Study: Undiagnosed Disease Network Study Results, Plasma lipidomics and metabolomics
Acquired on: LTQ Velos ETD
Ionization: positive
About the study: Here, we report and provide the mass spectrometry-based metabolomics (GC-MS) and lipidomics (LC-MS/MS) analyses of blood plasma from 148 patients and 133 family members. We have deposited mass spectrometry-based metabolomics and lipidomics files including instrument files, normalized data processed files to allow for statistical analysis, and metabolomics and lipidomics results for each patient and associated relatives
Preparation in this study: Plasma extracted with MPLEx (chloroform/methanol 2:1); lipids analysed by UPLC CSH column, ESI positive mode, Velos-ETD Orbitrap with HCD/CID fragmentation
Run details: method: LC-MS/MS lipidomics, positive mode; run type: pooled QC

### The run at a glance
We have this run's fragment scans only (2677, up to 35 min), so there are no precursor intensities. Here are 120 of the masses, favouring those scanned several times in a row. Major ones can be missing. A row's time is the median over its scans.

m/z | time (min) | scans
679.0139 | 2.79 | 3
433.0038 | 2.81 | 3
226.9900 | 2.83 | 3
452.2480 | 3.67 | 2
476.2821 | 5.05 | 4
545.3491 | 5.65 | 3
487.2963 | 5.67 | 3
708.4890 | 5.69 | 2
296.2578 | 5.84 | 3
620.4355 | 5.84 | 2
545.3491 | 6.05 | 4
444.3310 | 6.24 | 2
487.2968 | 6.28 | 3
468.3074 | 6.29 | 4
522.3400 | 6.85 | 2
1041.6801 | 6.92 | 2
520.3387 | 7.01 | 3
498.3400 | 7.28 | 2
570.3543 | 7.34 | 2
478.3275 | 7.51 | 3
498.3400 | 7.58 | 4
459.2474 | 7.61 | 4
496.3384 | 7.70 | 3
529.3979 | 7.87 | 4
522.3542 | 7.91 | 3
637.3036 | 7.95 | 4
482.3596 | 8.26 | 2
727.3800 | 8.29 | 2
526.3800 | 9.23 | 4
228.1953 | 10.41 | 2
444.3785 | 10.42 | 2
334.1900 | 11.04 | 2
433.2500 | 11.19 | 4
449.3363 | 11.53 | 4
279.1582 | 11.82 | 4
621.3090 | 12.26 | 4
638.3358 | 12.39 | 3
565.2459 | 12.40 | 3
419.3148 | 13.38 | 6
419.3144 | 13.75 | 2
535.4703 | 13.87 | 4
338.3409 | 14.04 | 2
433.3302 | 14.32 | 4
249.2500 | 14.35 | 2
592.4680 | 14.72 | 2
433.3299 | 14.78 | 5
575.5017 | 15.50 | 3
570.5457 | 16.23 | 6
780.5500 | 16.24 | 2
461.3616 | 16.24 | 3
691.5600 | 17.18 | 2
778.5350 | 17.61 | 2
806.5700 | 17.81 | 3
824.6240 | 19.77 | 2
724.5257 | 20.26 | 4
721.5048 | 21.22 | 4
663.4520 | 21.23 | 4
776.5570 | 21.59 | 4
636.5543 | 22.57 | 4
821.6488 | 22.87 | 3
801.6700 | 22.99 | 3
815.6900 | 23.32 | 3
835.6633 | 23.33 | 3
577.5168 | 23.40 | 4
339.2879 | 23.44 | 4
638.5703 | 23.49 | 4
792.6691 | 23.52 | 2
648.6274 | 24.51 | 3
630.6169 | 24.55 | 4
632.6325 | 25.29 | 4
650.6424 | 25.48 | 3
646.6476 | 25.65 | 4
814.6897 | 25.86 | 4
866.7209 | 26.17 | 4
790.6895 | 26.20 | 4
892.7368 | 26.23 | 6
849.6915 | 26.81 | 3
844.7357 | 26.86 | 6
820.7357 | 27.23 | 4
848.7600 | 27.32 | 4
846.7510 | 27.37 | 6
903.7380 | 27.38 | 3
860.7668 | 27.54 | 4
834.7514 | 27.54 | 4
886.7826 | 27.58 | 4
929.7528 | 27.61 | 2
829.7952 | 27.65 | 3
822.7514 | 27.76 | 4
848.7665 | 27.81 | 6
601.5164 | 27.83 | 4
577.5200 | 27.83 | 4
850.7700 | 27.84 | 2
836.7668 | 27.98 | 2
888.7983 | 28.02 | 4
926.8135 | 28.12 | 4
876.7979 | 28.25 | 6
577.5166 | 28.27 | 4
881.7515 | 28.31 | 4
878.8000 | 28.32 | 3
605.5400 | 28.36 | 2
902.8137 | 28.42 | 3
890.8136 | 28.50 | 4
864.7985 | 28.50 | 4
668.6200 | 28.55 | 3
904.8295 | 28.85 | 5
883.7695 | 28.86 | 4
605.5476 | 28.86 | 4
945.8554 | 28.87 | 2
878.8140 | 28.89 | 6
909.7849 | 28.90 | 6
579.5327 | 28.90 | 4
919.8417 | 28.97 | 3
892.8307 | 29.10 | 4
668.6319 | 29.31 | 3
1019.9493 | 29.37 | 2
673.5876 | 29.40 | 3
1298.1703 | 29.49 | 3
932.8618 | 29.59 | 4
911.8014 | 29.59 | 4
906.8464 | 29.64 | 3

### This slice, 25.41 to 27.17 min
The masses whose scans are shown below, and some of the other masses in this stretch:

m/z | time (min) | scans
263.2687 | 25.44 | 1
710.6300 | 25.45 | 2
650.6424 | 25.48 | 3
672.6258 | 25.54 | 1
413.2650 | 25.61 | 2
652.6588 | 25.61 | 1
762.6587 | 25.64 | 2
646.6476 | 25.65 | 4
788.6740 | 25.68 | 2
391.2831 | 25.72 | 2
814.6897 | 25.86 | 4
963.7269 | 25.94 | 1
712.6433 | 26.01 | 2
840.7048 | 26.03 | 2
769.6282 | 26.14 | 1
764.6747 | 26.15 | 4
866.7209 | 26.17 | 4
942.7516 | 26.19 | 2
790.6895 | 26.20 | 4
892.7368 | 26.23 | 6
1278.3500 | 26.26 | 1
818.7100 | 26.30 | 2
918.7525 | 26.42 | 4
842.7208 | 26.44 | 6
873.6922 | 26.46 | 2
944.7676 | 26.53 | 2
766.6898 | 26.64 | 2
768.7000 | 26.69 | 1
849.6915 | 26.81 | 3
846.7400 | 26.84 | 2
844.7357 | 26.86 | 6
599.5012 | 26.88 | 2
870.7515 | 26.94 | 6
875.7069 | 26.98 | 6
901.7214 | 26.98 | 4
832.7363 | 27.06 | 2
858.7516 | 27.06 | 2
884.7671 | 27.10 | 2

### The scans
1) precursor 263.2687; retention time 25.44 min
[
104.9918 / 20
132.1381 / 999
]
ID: Best ion formula, uncertain: C14H35N2O2+.
Peak formulas, by exact mass:
  132.1381 C7H18NO+

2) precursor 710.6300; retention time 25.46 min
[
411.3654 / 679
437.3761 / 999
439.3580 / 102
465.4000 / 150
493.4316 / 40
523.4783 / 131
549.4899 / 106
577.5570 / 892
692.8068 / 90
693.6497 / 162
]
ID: Best ion formula, uncertain: C43H84NO6+. A better scan would help confirm this.

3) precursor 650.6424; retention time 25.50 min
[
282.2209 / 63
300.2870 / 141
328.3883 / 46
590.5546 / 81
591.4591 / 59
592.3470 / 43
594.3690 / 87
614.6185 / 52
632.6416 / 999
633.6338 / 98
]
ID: Best ion formula, uncertain: C42H84NO3+.

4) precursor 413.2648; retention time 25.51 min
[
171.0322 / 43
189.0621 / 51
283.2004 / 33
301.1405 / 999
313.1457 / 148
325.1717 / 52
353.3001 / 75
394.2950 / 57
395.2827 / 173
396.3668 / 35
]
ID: Best ion formula, uncertain: C24H38NaO4+. Likely class: Benzene and substituted derivatives.
Peak formulas, by exact mass:
  301.1405 C16H22NaO4+

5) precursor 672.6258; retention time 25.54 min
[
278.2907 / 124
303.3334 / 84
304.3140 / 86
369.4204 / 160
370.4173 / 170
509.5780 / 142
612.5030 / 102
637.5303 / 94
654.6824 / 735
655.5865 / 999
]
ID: Ion formula C42H83NNaO3+; adduct and structure open. This ion alone may not settle the call.

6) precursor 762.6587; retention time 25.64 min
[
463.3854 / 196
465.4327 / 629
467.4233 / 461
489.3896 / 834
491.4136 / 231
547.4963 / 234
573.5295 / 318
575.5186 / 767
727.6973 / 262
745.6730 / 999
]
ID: Best ion formula, uncertain: C47H88NO6+.

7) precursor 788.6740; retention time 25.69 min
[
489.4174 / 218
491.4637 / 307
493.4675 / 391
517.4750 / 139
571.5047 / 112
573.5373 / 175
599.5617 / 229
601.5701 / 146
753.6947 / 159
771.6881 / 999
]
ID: Best ion formula, uncertain: C49H90NO6+. A better scan would help confirm this.

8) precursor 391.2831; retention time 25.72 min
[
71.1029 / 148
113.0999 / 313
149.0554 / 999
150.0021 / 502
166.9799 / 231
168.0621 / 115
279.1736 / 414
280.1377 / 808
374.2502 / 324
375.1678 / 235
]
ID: Ion formula C24H39O4+; adduct and structure open. A better scan would help confirm this. Much of the strong signal is not assigned to this ion.

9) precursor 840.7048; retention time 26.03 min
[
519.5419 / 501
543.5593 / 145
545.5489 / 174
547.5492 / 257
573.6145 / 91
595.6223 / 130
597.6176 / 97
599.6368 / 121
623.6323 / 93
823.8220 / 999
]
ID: Best ion formula, uncertain: C53H94NO6+.

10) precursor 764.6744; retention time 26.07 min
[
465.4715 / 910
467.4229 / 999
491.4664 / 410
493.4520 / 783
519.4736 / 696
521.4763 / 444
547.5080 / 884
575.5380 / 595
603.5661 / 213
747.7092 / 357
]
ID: Ion formula C47H90NO6+; adduct and structure open. A better scan would help confirm this.

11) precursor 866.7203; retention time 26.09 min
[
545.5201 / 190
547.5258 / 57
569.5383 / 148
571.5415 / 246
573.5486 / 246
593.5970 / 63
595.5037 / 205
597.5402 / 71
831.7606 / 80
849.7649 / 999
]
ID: Best ion formula, uncertain: C55H96NO6+. A better scan would help confirm this.

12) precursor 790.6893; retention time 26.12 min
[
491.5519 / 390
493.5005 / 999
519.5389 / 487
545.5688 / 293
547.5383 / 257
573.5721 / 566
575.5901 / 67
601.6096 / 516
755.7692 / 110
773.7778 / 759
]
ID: Best ion formula, uncertain: C49H92NO6+. A better scan would help confirm this.

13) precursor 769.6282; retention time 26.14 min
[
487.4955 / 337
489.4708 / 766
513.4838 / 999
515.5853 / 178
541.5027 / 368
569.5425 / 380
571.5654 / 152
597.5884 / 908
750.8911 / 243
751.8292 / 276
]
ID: Ion formula C47H86NaO6+; adduct and structure open. A better scan would help confirm this.

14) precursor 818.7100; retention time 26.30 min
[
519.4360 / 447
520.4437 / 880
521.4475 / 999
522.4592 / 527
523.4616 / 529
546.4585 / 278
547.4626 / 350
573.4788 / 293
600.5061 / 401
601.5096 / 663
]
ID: Best ion formula, uncertain: C51H94NO6+. The selected precursor is its M+2 isotope peak.

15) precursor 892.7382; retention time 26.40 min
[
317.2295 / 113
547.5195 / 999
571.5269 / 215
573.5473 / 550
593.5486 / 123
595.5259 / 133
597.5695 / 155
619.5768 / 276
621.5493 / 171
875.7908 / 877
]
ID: Best ion formula, uncertain: C57H98NO6+.

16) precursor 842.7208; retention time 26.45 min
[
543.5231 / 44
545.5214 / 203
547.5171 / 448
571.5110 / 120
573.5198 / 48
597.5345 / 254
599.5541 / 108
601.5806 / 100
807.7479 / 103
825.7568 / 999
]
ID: Ion formula C53H96NO6+; adduct and structure open. A better scan would help confirm this.

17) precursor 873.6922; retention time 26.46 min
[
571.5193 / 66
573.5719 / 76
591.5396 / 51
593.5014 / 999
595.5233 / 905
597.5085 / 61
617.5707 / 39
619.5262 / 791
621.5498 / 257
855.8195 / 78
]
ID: C55H94NaO6+; most likely C55H94O6 as [M+Na]+. No structure assigned. Likely class: Glycerolipids. A better scan would help confirm this.
Peak formulas, by exact mass:
  597.5085 C36H69O6+
  595.5233 C35H72NaO5+

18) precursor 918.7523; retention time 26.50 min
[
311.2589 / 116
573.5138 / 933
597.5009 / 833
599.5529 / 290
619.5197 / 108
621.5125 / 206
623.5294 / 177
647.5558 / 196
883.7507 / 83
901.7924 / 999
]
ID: Ion formula C59H100NO6+; adduct and structure open. A better scan would help confirm this.

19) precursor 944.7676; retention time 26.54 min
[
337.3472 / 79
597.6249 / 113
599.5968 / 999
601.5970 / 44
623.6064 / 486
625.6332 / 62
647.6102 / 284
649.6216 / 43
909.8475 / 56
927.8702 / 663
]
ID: C61H102NO6+; most likely C61H98O6 as [M+NH4]+. No structure assigned.
Peak formulas, by exact mass:
  647.6102 C46H79O+
  599.5968 C38H79O4+
  337.3472 C23H45O+

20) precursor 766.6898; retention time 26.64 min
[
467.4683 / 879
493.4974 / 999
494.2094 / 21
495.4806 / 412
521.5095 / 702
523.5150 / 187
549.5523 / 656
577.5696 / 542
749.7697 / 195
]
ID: Best ion formula, uncertain: C47H92NO6+.

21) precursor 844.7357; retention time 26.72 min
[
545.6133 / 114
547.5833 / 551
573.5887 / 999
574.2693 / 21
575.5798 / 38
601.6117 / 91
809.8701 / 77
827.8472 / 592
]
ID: Best ion formula, uncertain: C53H98NO6+.

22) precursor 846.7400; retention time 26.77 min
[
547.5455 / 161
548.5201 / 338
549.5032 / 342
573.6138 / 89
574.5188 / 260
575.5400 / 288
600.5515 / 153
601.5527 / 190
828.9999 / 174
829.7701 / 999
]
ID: Best ion formula, uncertain: C53H98NO6+. The selected precursor is its M+2 isotope peak.

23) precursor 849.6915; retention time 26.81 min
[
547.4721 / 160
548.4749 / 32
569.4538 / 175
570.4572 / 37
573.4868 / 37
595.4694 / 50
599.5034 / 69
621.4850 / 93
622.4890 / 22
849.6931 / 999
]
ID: Best ion formula, uncertain: C53H94NaO6+.
Peak formulas, by exact mass:
  849.6931 C53H94NaO6+ (precursor)
  621.4850 C39H66NaO4+
  599.5034 C39H67O4+
  547.4721 C35H63O4+

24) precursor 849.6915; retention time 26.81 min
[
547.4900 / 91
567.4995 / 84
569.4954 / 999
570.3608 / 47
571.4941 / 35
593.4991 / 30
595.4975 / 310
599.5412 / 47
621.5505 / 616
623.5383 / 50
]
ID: Ion formula C53H94NaO6+; adduct and structure open. A better scan would help confirm this.

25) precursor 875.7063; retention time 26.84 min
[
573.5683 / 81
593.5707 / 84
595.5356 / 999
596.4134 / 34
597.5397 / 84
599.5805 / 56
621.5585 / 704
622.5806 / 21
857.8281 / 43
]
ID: Ion formula C55H96NaO6+; adduct and structure open. A better scan would help confirm this.

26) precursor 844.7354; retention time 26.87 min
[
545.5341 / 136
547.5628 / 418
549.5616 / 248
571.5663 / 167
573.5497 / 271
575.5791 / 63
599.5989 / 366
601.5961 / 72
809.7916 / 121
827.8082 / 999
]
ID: Best ion formula, uncertain: C53H98NO6+.

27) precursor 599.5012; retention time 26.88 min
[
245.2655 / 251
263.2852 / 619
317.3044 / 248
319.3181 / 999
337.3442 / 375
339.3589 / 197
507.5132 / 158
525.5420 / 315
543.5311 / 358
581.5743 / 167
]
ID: Best ion formula, uncertain: C39H67O4+. Much of the strong signal is not assigned to this ion.

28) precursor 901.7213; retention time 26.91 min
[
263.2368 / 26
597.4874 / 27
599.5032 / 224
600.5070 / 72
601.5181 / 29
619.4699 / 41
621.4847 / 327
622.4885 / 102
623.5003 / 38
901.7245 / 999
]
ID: Best ion formula, uncertain: C57H98NaO6+.
Peak formulas, by exact mass:
  901.7245 C57H98NaO6+ (precursor)
  599.5032 C39H67O4+
  597.4874 C39H65O4+
  263.2368 C18H31O+

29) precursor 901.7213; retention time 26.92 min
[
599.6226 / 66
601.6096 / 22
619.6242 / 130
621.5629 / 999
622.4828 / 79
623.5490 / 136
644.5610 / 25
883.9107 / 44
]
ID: Ion formula C57H98NaO6+; adduct and structure open. A better scan would help confirm this.

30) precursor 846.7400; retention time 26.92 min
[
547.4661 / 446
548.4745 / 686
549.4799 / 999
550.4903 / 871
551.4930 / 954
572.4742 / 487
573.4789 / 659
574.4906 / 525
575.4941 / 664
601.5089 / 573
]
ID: Ion formula C53H98NO6+; adduct and structure open. The selected precursor is its M+2 isotope peak.

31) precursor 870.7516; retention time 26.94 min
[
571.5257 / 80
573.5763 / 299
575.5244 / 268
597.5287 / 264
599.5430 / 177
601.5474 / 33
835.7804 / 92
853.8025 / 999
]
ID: Best ion formula, uncertain: C55H100NO6+.

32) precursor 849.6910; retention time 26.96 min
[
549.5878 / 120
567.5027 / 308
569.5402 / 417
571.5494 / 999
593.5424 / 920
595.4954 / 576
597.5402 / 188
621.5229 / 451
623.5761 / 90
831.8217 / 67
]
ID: Ion formula C53H94NaO6+; adduct and structure open. A better scan would help confirm this.

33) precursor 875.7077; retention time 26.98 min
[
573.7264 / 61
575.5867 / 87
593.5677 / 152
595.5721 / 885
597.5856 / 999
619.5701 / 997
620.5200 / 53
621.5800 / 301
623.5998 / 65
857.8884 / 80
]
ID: Ion formula C55H96NaO6+; adduct and structure open. A better scan would help confirm this.

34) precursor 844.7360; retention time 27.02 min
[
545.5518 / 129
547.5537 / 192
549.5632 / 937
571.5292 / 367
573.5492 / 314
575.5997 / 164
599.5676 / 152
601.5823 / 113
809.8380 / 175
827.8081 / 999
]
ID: Best ion formula, uncertain: C53H98NO6+.

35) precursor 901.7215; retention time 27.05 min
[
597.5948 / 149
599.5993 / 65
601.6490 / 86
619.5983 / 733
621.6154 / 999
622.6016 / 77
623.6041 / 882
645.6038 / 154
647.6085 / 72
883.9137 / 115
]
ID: C57H98NaO6+; most likely C57H98O6 as [M+Na]+. No structure assigned. A better scan would help confirm this.
Peak formulas, by exact mass:
  645.6038 C39H81O6+
  621.6154 C41H81O3+

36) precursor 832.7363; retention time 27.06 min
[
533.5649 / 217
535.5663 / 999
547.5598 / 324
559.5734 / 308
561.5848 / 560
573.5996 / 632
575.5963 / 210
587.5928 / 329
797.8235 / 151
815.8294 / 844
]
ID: Ion formula C52H98NO6+; adduct and structure open. A better scan would help confirm this.

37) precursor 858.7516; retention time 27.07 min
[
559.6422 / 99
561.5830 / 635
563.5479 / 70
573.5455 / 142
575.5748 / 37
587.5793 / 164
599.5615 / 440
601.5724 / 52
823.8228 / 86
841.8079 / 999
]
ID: Best ion formula, uncertain: C54H100NO6+.
Peak formulas, by exact mass:
  601.5724 C37H77O5+
  599.5615 C37H75O5+
  573.5455 C35H73O5+

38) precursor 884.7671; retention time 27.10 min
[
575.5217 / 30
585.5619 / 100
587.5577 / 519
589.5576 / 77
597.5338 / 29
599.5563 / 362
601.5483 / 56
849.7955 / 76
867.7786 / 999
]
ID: Best ion formula, uncertain: C56H102NO6+. Much of the strong signal is not assigned to this ion.

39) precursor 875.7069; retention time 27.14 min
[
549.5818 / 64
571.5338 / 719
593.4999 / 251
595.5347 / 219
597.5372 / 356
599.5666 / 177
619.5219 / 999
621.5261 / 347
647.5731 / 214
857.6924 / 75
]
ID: Ion formula C55H96NaO6+; adduct and structure open. A better scan would help confirm this.

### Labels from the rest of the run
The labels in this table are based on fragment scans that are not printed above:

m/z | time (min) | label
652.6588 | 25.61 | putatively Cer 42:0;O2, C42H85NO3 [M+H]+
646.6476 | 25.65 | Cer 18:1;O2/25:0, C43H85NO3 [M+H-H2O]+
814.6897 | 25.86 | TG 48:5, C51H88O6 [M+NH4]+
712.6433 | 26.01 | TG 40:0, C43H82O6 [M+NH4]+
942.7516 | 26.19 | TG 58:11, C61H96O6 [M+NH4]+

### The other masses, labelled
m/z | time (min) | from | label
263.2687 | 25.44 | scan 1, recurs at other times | tentatively C14H35N2O2+ (perhaps background, or a peak's tail)
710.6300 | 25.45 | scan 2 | tentatively C43H84NO6+
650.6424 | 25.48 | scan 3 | tentatively C42H84NO3+
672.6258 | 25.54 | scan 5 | probably C42H83NNaO3+
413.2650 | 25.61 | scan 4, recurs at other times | tentatively C24H38NaO4+ (perhaps background, or a peak's tail)
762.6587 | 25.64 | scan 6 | tentatively C47H88NO6+
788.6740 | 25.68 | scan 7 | tentatively C49H90NO6+
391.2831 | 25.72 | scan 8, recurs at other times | probably C24H39O4+ (the spectrum may be mixed) (perhaps background, or a peak's tail)
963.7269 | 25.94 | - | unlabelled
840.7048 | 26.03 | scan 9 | tentatively C53H94NO6+
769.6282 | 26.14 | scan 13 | probably C47H86NaO6+
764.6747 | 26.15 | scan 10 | probably C47H90NO6+
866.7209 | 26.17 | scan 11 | tentatively C55H96NO6+
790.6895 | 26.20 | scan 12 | tentatively C49H92NO6+
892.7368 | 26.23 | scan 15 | tentatively C57H98NO6+
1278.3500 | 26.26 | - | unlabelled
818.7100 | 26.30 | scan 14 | perhaps an isotope peak of C51H94NO6+
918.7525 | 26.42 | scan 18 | probably C59H100NO6+
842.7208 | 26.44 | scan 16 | probably C53H96NO6+
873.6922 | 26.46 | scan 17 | probably C55H94O6 [M+Na]+
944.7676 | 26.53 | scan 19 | probably C61H98O6 [M+NH4]+
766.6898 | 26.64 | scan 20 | tentatively C47H92NO6+
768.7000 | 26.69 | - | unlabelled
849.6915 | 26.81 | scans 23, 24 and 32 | tentatively C53H94NaO6+
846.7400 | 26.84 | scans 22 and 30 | perhaps an isotope peak of C53H98NO6+
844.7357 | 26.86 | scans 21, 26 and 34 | tentatively C53H98NO6+
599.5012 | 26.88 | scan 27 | tentatively C39H67O4+ (the spectrum may be mixed)
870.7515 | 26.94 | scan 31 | tentatively C55H100NO6+
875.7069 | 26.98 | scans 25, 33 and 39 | probably C55H96NaO6+
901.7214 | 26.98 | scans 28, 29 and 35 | probably C57H98O6 [M+Na]+
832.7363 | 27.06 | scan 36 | probably C52H98NO6+
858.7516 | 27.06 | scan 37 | tentatively C54H100NO6+
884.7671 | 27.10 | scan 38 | tentatively C56H102NO6+ (the spectrum may be mixed)